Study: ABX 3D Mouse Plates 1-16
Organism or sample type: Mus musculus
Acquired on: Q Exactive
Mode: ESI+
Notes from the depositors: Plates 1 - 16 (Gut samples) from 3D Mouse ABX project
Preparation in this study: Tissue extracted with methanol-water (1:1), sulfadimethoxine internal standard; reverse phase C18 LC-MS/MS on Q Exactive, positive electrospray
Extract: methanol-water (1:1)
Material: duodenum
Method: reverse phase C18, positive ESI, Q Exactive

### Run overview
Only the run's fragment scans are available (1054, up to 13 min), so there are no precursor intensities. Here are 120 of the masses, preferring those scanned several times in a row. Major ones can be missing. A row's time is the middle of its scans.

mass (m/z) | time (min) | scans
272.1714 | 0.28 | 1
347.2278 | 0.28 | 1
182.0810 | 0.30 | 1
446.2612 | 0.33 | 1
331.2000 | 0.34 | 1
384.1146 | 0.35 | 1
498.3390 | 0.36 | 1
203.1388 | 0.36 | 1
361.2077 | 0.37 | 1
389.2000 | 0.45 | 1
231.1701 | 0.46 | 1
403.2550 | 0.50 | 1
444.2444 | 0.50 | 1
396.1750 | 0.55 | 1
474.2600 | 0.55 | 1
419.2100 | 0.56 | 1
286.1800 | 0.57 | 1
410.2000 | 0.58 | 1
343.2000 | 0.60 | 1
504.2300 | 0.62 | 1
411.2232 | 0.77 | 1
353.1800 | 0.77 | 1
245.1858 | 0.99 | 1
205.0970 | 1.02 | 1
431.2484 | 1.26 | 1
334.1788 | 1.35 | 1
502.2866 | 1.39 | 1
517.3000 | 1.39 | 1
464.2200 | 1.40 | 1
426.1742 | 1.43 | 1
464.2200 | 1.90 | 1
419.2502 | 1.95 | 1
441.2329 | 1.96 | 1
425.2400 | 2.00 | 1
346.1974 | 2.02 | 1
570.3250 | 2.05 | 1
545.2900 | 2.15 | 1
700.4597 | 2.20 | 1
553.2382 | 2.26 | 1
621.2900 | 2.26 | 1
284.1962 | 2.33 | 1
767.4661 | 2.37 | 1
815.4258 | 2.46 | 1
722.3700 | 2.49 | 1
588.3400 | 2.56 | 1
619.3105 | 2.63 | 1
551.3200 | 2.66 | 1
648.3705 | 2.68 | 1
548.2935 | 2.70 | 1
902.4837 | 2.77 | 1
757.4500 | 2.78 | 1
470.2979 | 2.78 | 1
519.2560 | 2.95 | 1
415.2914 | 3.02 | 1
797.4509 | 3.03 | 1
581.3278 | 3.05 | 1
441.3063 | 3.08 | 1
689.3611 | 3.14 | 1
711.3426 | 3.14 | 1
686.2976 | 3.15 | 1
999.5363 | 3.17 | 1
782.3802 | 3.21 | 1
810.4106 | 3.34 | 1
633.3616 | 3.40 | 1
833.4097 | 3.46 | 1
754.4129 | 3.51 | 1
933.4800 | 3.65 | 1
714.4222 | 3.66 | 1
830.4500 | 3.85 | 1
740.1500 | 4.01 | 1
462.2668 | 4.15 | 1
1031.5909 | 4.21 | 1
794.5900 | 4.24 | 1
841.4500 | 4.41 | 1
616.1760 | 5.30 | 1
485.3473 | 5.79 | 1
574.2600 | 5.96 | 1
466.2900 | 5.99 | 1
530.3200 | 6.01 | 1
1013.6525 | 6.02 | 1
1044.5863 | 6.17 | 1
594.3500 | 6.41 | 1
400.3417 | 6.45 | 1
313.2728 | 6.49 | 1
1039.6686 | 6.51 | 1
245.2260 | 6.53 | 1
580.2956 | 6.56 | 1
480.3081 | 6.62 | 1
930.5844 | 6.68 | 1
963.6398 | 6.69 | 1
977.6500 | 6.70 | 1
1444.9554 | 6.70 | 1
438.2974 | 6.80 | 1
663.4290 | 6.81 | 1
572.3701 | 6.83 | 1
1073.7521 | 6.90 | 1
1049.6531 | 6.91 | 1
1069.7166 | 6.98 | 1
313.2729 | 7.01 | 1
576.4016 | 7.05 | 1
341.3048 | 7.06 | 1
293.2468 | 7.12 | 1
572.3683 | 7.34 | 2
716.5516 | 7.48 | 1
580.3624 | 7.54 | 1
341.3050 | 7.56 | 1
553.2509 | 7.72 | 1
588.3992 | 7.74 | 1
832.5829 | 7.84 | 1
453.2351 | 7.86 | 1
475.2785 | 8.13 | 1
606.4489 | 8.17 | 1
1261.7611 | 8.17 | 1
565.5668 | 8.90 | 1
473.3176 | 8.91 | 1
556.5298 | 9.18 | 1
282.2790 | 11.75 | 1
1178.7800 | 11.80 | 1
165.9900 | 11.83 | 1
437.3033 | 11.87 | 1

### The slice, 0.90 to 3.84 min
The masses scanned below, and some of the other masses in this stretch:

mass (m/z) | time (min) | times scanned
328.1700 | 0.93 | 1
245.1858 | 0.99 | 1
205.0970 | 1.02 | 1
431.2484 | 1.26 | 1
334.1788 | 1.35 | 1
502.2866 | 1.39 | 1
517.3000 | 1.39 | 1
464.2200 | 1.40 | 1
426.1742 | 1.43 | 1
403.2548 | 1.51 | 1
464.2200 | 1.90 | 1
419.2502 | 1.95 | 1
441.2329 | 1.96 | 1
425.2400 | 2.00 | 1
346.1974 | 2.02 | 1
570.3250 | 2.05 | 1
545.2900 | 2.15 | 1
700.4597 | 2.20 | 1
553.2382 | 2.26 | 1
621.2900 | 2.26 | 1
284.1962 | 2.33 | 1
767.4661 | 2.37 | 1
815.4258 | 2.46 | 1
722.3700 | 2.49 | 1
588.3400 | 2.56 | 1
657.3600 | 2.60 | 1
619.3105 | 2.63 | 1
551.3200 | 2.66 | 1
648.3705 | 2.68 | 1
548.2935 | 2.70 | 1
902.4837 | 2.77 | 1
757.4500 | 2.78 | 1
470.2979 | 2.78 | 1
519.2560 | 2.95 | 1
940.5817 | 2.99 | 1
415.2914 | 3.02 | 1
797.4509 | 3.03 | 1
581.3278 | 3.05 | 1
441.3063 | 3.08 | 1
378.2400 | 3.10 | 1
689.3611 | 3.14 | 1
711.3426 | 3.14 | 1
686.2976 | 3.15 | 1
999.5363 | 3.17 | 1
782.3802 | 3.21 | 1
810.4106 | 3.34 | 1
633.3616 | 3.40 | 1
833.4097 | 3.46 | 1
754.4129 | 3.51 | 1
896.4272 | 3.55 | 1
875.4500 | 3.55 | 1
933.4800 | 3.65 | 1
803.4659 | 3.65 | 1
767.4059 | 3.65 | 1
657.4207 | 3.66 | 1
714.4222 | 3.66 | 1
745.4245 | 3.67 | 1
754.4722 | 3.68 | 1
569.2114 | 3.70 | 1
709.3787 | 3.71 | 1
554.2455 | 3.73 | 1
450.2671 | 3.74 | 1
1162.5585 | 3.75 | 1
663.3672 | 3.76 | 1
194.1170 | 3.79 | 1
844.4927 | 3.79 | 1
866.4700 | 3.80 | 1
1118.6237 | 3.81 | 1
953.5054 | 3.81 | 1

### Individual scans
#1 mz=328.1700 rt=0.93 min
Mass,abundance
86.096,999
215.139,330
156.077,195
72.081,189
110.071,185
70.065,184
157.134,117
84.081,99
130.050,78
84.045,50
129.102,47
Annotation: By mass alone: 157.134 C8H17N2O+, 156.077 C6H10N3O2+, 130.050 C5H8NO3+, 110.071 C5H8N3+, 86.096 C5H12N+, 84.081 C5H10N+, 84.045 C4H6NO+, 72.081 C4H10N+, 70.065 C4H8N+. Candidate ion formulas, none certain: C11H26N3O8+ 0.09.

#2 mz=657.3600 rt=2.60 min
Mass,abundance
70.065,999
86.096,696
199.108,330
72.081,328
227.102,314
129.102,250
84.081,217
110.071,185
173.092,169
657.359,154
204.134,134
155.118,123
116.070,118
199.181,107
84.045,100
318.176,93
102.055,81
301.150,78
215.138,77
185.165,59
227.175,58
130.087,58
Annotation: By mass alone: 173.092 C7H13N2O3+, 155.118 C8H15N2O+, 130.087 C6H12NO2+, 116.070 C5H10NO2+, 110.071 C5H8N3+, 102.055 C4H8NO2+, 86.096 C5H12N+, 84.081 C5H10N+, 84.045 C4H6NO+, 72.081 C4H10N+, 70.065 C4H8N+. Candidate ion formulas, none certain: C33H49N6O8+ 0.11.

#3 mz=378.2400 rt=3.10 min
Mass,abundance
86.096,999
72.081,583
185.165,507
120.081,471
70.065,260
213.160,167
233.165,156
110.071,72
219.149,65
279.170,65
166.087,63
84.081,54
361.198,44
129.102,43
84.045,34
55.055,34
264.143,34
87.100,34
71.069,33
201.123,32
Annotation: C20H32N3O4+; most likely C20H31N3O4 as [M+H]+. No structure assigned. (p = 0.99). Class: Polypeptides.
Possible structures for C20H31N3O4 [M+H]+ (probability):
Val-Leu-Phe, CC(C)CC(NC(=O)C(N)C(C)C)C(=O)NC(Cc1ccccc1)C(=O)O 19%
Val-Ile-Phe, CCC(C)C(NC(=O)C(N)C(C)C)C(=O)NC(Cc1ccccc1)C(=O)O 8%
not listed 73%
Fragment ions:
70.065 C4H8N+
72.081 C4H10N+
84.081 C5H10N+
86.096 C5H12N+
110.071 C5H8N3+
120.081 C8H10N+
166.087 C9H12NO2+
185.165 C10H21N2O+
213.160 C11H21N2O2+
219.149 C13H19N2O+
233.165 C14H21N2O+
279.170 C15H23N2O3+ (C5H9NO lost)

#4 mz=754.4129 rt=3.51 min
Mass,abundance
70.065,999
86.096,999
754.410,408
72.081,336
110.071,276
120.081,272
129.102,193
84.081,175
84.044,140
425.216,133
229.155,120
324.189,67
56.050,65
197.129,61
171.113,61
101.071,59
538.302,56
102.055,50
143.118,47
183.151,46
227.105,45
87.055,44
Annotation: C36H57N7NaO9+; most likely C36H57N7O9 as [M+Na]+. No structure assigned. Another ion of the same compound would help confirm this. (p = 0.74).
Fragment ions:
56.050 C3H6N+
70.065 C4H8N+
72.081 C4H10N+
84.044 C4H6NO+
84.081 C5H10N+
86.096 C5H12N+
87.055 C3H7N2O+
101.071 C4H9N2O+
102.055 C4H8NO2+
110.071 C5H8N3+
120.081 C8H10N+
143.118 C7H15N2O+
171.113 C8H15N2O2+
197.129 C10H17N2O2+
229.155 C11H21N2O3+
324.189 C14H27N3NaO4+
754.410 C36H57N7NaO9+ precursor

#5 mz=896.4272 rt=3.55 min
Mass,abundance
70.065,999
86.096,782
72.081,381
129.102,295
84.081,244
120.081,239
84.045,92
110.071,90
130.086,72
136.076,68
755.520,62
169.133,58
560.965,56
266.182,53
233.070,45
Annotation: Best ion formula, uncertain: C41H63N9NaO10S+. Another ion of the same compound would help confirm this. (p = 0.70).
Fragment ions:
70.065 C4H8N+
72.081 C4H10N+
84.045 C4H6NO+
84.081 C5H10N+
86.096 C5H12N+
110.071 C5H8N3+
120.081 C8H10N+
130.086 C6H12NO2+
136.076 C8H10NO+
169.133 C9H17N2O+
233.070 C7H13N4O3S+
266.182 C9H24N5O4+

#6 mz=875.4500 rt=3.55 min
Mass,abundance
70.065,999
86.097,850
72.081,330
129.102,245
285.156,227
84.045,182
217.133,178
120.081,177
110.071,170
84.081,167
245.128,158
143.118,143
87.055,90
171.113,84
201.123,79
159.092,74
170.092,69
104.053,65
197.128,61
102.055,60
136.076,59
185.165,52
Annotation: Best ion formula, uncertain: C41H64N9O10S+. What was isolated is the M+1 isotope of that ion. (p = 0.73)

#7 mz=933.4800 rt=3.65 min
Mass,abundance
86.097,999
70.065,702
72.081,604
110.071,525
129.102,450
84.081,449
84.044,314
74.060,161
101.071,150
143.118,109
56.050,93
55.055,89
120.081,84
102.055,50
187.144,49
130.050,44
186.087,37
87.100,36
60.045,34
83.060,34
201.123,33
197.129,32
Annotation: By mass alone: 143.118 C7H15N2O+, 120.081 C8H10N+, 110.071 C5H8N3+, 102.055 C4H8NO2+, 101.071 C4H9N2O+, 86.097 C5H12N+, 84.081 C5H10N+, 84.044 C4H6NO+, 74.060 C3H8NO+, 72.081 C4H10N+, 70.065 C4H8N+, 56.050 C3H6N+, 55.055 C4H7+.

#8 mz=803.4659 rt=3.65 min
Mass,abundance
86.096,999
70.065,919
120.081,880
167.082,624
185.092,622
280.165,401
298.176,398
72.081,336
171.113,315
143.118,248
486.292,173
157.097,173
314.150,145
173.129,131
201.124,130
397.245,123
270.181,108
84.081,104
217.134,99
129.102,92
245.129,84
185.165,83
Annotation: Best ion formula, uncertain: C39H63N8O10+. (p = 0.59).
Fragment ions:
70.065 C4H8N+
72.081 C4H10N+
84.081 C5H10N+
86.096 C5H12N+
120.081 C8H10N+
143.118 C7H15N2O+
157.097 C7H13N2O2+
167.082 C8H11N2O2+
171.113 C8H15N2O2+
173.129 C8H17N2O2+
185.092 C8H13N2O3+
185.165 C10H21N2O+
201.124 C9H17N2O3+
217.134 C13H17N2O+
245.129 C14H17N2O2+
270.181 C13H24N3O3+
280.165 C14H22N3O3+
298.176 C14H24N3O4+
314.150 C17H20N3O3+
486.292 C22H40N5O7+

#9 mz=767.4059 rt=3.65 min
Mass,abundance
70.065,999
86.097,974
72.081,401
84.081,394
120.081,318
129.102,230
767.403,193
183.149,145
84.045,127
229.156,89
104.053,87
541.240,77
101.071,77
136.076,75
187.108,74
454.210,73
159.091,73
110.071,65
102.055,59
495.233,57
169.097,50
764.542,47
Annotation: C36H56N8NaO9+; most likely C36H56N8O9 as [M+Na]+. No structure assigned. Another ion of the same compound would help confirm this. (p = 0.71).
Fragment ions:
70.065 C4H8N+
72.081 C4H10N+
84.045 C4H6NO+
84.081 C5H10N+
86.097 C5H12N+
101.071 C4H9N2O+
102.055 C4H8NO2+
110.071 C5H8N3+
120.081 C8H10N+
136.076 C8H10NO+
159.091 C10H11N2+
169.097 C8H13N2O2+
183.149 C10H19N2O+
229.156 C14H22NaO+
767.403 C36H56N8NaO9+ precursor

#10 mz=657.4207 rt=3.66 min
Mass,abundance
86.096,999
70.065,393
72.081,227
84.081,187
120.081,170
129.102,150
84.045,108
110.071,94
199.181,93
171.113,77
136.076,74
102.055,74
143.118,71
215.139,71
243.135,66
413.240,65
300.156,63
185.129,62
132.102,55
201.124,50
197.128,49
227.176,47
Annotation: By mass alone: 171.113 C8H15N2O2+, 143.118 C7H15N2O+, 136.076 C8H10NO+, 132.102 C6H14NO2+, 120.081 C8H10N+, 110.071 C5H8N3+, 102.055 C4H8NO2+, 86.096 C5H12N+, 84.081 C5H10N+, 84.045 C4H6NO+, 72.081 C4H10N+, 70.065 C4H8N+. Candidate ion formulas, none certain: C36H57N4O7+ 0.13.

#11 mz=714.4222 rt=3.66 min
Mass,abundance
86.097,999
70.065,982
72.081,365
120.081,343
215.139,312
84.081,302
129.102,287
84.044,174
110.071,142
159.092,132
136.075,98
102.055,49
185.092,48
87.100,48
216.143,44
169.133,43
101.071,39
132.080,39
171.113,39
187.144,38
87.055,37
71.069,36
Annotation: By mass alone: 159.092 C10H11N2+, 136.075 C8H10NO+, 120.081 C8H10N+, 110.071 C5H8N3+, 86.097 C5H12N+, 84.081 C5H10N+, 84.044 C4H6NO+, 72.081 C4H10N+, 70.065 C4H8N+.

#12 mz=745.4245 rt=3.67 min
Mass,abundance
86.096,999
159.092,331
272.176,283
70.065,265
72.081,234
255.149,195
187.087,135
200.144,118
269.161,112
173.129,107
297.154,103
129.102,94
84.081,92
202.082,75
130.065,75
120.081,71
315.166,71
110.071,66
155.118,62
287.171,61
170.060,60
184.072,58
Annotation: Appears at about the same time as scan 9, and the two masses fit one molecule, C36H56N8O9, as [M+Na]+ there and [M+H]+ here. The ion is then C36H57N8O9+.
Fragment ions:
70.065 C4H8N+
72.081 C4H10N+
84.081 C5H10N+
86.096 C5H12N+
110.071 C5H8N3+
120.081 C8H10N+
130.065 C9H8N+
155.118 C8H15N2O+
159.092 C10H11N2+
170.060 C11H8NO+
173.129 C8H17N2O2+
184.072 C7H10N3O3+
187.087 C11H11N2O+
200.144 C14H18N+
202.082 C7H12N3O4+
255.149 C16H19N2O+
269.161 C12H21N4O3+
272.176 C16H22N3O+
287.171 C12H23N4O4+
297.154 C12H25O8+

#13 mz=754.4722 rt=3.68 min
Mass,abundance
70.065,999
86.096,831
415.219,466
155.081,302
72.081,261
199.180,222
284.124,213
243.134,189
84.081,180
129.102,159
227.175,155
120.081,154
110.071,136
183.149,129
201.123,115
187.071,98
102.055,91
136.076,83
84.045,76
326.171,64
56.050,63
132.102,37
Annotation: C36H64N7O10+; most likely C36H63N7O10 as [M+H]+. No structure assigned. A better scan would help confirm this. (p = 0.81).
Fragment ions:
56.050 C3H6N+
70.065 C4H8N+
72.081 C4H10N+
84.045 C4H6NO+
84.081 C5H10N+
86.096 C5H12N+
102.055 C4H8NO2+
110.071 C5H8N3+
120.081 C8H10N+
136.076 C8H10NO+
155.081 C7H11N2O2+
183.149 C10H19N2O+
187.071 C7H11N2O4+
199.180 C11H23N2O+
201.123 C9H17N2O3+
227.175 C12H23N2O2+
243.134 C11H19N2O4+
284.124 C12H18N3O5+
326.171 C15H24N3O5+
415.219 C18H31N4O7+

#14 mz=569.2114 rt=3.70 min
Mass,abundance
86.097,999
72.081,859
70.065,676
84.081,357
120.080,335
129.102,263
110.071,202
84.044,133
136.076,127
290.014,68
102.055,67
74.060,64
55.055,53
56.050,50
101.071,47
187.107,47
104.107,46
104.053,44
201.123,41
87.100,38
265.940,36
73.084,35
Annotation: By mass alone: 136.076 C8H10NO+, 120.080 C8H10N+, 110.071 C5H8N3+, 102.055 C4H8NO2+, 86.097 C5H12N+, 84.081 C5H10N+, 84.044 C4H6NO+, 74.060 C3H8NO+, 72.081 C4H10N+, 70.065 C4H8N+, 55.055 C4H7+.

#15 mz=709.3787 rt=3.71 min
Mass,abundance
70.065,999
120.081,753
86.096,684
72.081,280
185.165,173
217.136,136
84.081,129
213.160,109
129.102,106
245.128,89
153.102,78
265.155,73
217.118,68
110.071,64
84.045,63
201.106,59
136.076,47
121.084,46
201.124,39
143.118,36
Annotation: By mass alone: 153.102 C8H13N2O+, 120.081 C8H10N+, 110.071 C5H8N3+, 86.096 C5H12N+, 84.081 C5H10N+, 84.045 C4H6NO+, 72.081 C4H10N+, 70.065 C4H8N+.

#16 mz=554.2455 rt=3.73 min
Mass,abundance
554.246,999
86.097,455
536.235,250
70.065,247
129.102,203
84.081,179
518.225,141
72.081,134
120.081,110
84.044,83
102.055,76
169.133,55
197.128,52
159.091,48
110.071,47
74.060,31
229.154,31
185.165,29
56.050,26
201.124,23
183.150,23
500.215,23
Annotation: Precursor loses H2O to 536.235, 2 H2O to 518.225. By mass alone: 169.133 C9H17N2O+, 159.091 C10H11N2+, 120.081 C8H10N+, 110.071 C5H8N3+, 102.055 C4H8NO2+, 86.097 C5H12N+, 84.081 C5H10N+, 84.044 C4H6NO+, 74.060 C3H8NO+, 72.081 C4H10N+, 70.065 C4H8N+, 56.050 C3H6N+. Candidate ion formulas, none certain: C27H37N3NaO8+ 0.13.

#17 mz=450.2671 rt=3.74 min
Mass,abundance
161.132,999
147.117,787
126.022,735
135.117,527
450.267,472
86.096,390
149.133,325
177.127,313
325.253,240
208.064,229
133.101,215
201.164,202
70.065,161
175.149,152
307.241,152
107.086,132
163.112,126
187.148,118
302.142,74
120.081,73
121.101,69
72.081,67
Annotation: [M+H-2H2O]+ of C25H43NO6S; a weak lead is CC(CC(=O)NCCS(=O)(=O)O)C1CCC2C3C(O)CC4CC(O)CCC4(C)C3CCC12C or something close to it. (p = 0.67). Class: Steroids and steroid derivatives.
Fragment ions:
70.065 C4H8N+
72.081 C4H10N+
86.096 C5H12N+
107.086 C8H11+
120.081 C8H10N+
121.101 C9H13+
126.022 C2H8NO3S+
133.101 C10H13+
135.117 C10H15+
147.117 C11H15+
149.133 C11H17+
161.132 C12H17+
163.112 C11H15O+
175.149 C13H19+
177.127 C12H17O+
187.148 C14H19+
201.164 C15H21+
208.064 C7H14NO4S+
302.142 C14H24NO4S+
307.241 C23H31+
325.253 C23H33O+
450.267 C25H40NO4S+ precursor

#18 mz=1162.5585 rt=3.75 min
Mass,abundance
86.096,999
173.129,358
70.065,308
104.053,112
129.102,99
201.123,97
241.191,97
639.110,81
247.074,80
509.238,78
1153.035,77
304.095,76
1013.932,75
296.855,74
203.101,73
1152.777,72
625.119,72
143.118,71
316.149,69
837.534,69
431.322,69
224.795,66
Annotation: By mass alone: 173.129 C8H17N2O2+, 143.118 C7H15N2O+, 86.096 C5H12N+, 70.065 C4H8N+.

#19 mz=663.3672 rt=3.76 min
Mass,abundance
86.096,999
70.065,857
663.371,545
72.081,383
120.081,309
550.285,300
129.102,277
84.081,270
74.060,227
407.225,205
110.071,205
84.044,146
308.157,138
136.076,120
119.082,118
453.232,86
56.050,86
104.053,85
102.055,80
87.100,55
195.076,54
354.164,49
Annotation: Best ion formula, uncertain: C30H52N6NaO9+. Another ion of the same compound would help confirm this. (p = 0.73).
Fragment ions:
56.050 C3H6N+
70.065 C4H8N+
72.081 C4H10N+
74.060 C3H8NO+
84.044 C4H6NO+
84.081 C5H10N+
86.096 C5H12N+
102.055 C4H8NO2+
110.071 C5H8N3+
119.082 C4H11N2O2+
120.081 C8H10N+
136.076 C8H10NO+
195.076 C9H11N2O3+
354.164 C14H25N3NaO6+
663.371 C30H52N6NaO9+ precursor

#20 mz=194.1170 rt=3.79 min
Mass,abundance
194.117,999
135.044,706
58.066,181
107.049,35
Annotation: Tentatively (4-carboxyphenyl)methyl-trimethylazanium, C[N+](C)(C)Cc1ccc(C(=O)O)cc1 (C11H16NO2, [M]+). (p = 0.58).
Possible structures for C11H16NO2 [M]+ (probability):
(4-carboxyphenyl)methyl-trimethylazanium, C[N+](C)(C)Cc1ccc(C(=O)O)cc1 58%
(3-carboxyphenyl)methyl-trimethylazanium, C[N+](C)(C)Cc1cccc(C(=O)O)c1 6%
not listed 36%
Fragment ions:
58.066 C3H8N+
107.049 C7H7O+ (C4H9NO lost)
135.044 C8H7O2+ (C3H9N lost)
194.117 C11H16NO2+ precursor

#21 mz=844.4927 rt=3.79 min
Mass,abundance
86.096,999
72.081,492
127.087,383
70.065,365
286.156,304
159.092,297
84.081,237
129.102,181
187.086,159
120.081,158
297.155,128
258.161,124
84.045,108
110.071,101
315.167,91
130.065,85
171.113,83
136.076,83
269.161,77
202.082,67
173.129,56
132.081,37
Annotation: Best ion formula, uncertain: C41H66N9O10+. (p = 0.89). Class: Polypeptides. A better scan would help confirm this.
Fragment ions:
70.065 C4H8N+
72.081 C4H10N+
84.045 C4H6NO+
84.081 C5H10N+
86.096 C5H12N+
110.071 C5H8N3+
120.081 C8H10N+
127.087 C6H11N2O+
130.065 C9H8N+
136.076 C8H10NO+
159.092 C10H11N2+
171.113 C8H15N2O2+
173.129 C8H17N2O2+
187.086 C11H11N2O+
202.082 C7H12N3O4+
269.161 C12H21N4O3+
286.156 C16H20N3O2+

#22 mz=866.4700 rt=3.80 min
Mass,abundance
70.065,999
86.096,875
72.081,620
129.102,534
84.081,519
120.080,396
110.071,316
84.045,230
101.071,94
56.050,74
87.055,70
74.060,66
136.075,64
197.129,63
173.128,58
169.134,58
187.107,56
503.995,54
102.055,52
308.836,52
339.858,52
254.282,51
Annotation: Best ion formula, uncertain: C41H65N9NaO10+. Another ion of the same compound would help confirm this. (p = 0.71).
Fragment ions:
56.050 C3H6N+
70.065 C4H8N+
72.081 C4H10N+
74.060 C3H8NO+
84.045 C4H6NO+
84.081 C5H10N+
86.096 C5H12N+
87.055 C3H7N2O+
101.071 C4H9N2O+
102.055 C4H8NO2+
110.071 C5H8N3+
120.080 C8H10N+
136.075 C8H10NO+
169.134 C9H17N2O+
173.128 C8H17N2O2+
187.107 C8H15N2O3+

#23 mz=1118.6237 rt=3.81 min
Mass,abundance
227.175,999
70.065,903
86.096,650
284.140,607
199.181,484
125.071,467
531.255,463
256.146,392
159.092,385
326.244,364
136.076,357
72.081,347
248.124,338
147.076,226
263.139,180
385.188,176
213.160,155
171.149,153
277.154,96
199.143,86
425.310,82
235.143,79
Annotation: C56H84N11O13+; most likely C56H83N11O13 as [M+H]+. No structure assigned. (p = 0.74). Class: Polypeptides.
Possible structures for C56H83N11O13 [M+H]+ (probability):
CC(C)CC(N)C(=O)NC(CC(C)C)C(=O)NC(C(=O)NC(C(=O)NC(Cc1ccc(O)cc1)C(=O)N1CCCC1C(=O)NC(Cc1c[nH]c2ccccc12)C(=O)NC(C(=O)NC(CCC(N)=O)C(=O)O)C(C)O)C(C)C)C(C)C (in silico) 16%
not listed 84%
Fragment ions:
70.065 C4H8N+
72.081 C4H10N+
86.096 C5H12N+
125.071 C6H9N2O+
136.076 C8H10NO+
147.076 C5H11N2O3+
159.092 C10H11N2+
171.149 C9H19N2O+
199.181 C11H23N2O+
213.160 C11H21N2O2+
227.175 C12H23N2O2+
235.143 C13H19N2O2+
248.124 C9H18N3O5+
256.146 C17H20O2+•
263.139 C14H19N2O3+
277.154 C15H21N2O3+
284.140 C16H18N3O2+
326.244 C17H32N3O3+

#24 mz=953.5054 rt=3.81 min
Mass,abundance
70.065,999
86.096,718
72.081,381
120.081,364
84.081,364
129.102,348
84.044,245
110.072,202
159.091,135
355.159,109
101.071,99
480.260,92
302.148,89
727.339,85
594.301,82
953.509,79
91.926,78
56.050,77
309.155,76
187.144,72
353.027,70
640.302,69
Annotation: C44H70N10NaO12+; most likely C44H70N10O12 as [M+Na]+. No structure assigned. Another ion of the same compound would help confirm this. (p = 0.73).
Fragment ions:
56.050 C3H6N+
70.065 C4H8N+
72.081 C4H10N+
84.044 C4H6NO+
84.081 C5H10N+
86.096 C5H12N+
101.071 C4H9N2O+
110.072 C5H8N3+
120.081 C8H10N+
159.091 C10H11N2+
187.144 C9H19N2O2+
953.509 C44H70N10NaO12+ precursor

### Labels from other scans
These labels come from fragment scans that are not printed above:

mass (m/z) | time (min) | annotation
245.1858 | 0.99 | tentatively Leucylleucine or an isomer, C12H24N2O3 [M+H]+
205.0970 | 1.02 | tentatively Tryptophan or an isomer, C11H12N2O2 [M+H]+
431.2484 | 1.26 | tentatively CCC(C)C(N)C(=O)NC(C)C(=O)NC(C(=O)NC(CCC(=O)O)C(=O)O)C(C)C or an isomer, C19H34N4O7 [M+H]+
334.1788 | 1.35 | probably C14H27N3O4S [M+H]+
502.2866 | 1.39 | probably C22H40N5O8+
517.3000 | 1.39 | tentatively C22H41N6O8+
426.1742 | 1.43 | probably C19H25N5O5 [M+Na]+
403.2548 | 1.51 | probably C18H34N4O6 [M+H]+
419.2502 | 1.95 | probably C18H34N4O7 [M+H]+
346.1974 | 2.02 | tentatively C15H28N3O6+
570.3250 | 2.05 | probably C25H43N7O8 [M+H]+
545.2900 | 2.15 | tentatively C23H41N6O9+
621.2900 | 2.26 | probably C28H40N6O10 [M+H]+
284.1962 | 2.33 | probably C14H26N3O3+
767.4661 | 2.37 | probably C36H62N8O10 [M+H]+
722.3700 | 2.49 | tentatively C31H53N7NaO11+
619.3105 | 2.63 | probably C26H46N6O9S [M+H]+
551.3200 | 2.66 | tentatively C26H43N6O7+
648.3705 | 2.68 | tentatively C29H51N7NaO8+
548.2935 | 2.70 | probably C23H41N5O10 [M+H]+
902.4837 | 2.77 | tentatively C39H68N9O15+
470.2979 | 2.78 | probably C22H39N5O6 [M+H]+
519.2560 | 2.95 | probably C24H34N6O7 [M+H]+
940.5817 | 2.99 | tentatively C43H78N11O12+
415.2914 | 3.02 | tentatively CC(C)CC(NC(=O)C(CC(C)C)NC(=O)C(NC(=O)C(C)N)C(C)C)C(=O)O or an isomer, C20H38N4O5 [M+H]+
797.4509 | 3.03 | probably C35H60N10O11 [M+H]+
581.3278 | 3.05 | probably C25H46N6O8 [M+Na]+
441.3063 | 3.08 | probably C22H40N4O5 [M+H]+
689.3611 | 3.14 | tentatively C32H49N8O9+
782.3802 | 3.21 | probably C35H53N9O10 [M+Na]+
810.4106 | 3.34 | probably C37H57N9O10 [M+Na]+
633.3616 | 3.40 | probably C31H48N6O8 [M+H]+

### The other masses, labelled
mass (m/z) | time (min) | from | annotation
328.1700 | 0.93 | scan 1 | unknown
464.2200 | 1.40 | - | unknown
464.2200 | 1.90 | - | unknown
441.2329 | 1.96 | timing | probably [M+Na]+ of the molecule that gives 419.2502 (C18H34N4O7)
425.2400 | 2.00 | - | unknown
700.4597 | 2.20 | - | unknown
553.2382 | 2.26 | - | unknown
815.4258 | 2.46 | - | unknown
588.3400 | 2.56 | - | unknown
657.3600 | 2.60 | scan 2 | unknown
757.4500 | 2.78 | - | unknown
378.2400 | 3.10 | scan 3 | probably C20H31N3O4 [M+H]+
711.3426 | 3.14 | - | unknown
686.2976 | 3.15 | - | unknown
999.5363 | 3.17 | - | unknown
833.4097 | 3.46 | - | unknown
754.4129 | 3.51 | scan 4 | probably C36H57N7O9 [M+Na]+
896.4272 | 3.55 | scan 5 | tentatively C41H63N9NaO10S+
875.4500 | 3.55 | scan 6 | perhaps an isotope peak of C41H64N9O10S+
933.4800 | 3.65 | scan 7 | unknown
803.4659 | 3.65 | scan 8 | tentatively C39H63N8O10+
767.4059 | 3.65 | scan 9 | probably C36H56N8O9 [M+Na]+
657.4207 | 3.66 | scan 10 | unknown
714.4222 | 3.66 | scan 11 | unknown
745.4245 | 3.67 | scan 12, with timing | probably [M+H]+ of the molecule that gives 767.4059 (C36H56N8O9)
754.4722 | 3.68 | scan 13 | probably C36H63N7O10 [M+H]+
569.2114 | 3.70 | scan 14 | unknown
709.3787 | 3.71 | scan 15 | unknown
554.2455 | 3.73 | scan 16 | unknown
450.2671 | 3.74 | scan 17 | tentatively CC(CC(=O)NCCS(=O)(=O)O)C1CCC2C3C(O)CC4CC(O)CCC4(C)C3CCC12C or an isomer, C25H43NO6S [M+H-2H2O]+
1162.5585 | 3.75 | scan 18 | unknown
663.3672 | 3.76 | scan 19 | tentatively C30H52N6NaO9+
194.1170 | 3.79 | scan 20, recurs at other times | tentatively (4-carboxyphenyl)methyl-trimethylazanium, C11H16NO2 [M]+, usually a lab contaminant (perhaps background, or a peak's tail)
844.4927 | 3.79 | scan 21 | tentatively C41H66N9O10+
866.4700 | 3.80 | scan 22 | tentatively C41H65N9NaO10+
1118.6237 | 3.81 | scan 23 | probably C56H83N11O13 [M+H]+
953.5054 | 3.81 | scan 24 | probably C44H70N10O12 [M+Na]+

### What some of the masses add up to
- At 1.95 min, 2 masses probably come from one molecule, C18H34N4O7: 419.2502 [M+H]+ and 441.2329 [M+Na]+.
- At 3.65 min, 2 masses probably come from one molecule, C36H56N8O9: 767.4059 [M+Na]+ and 745.4245 [M+H]+.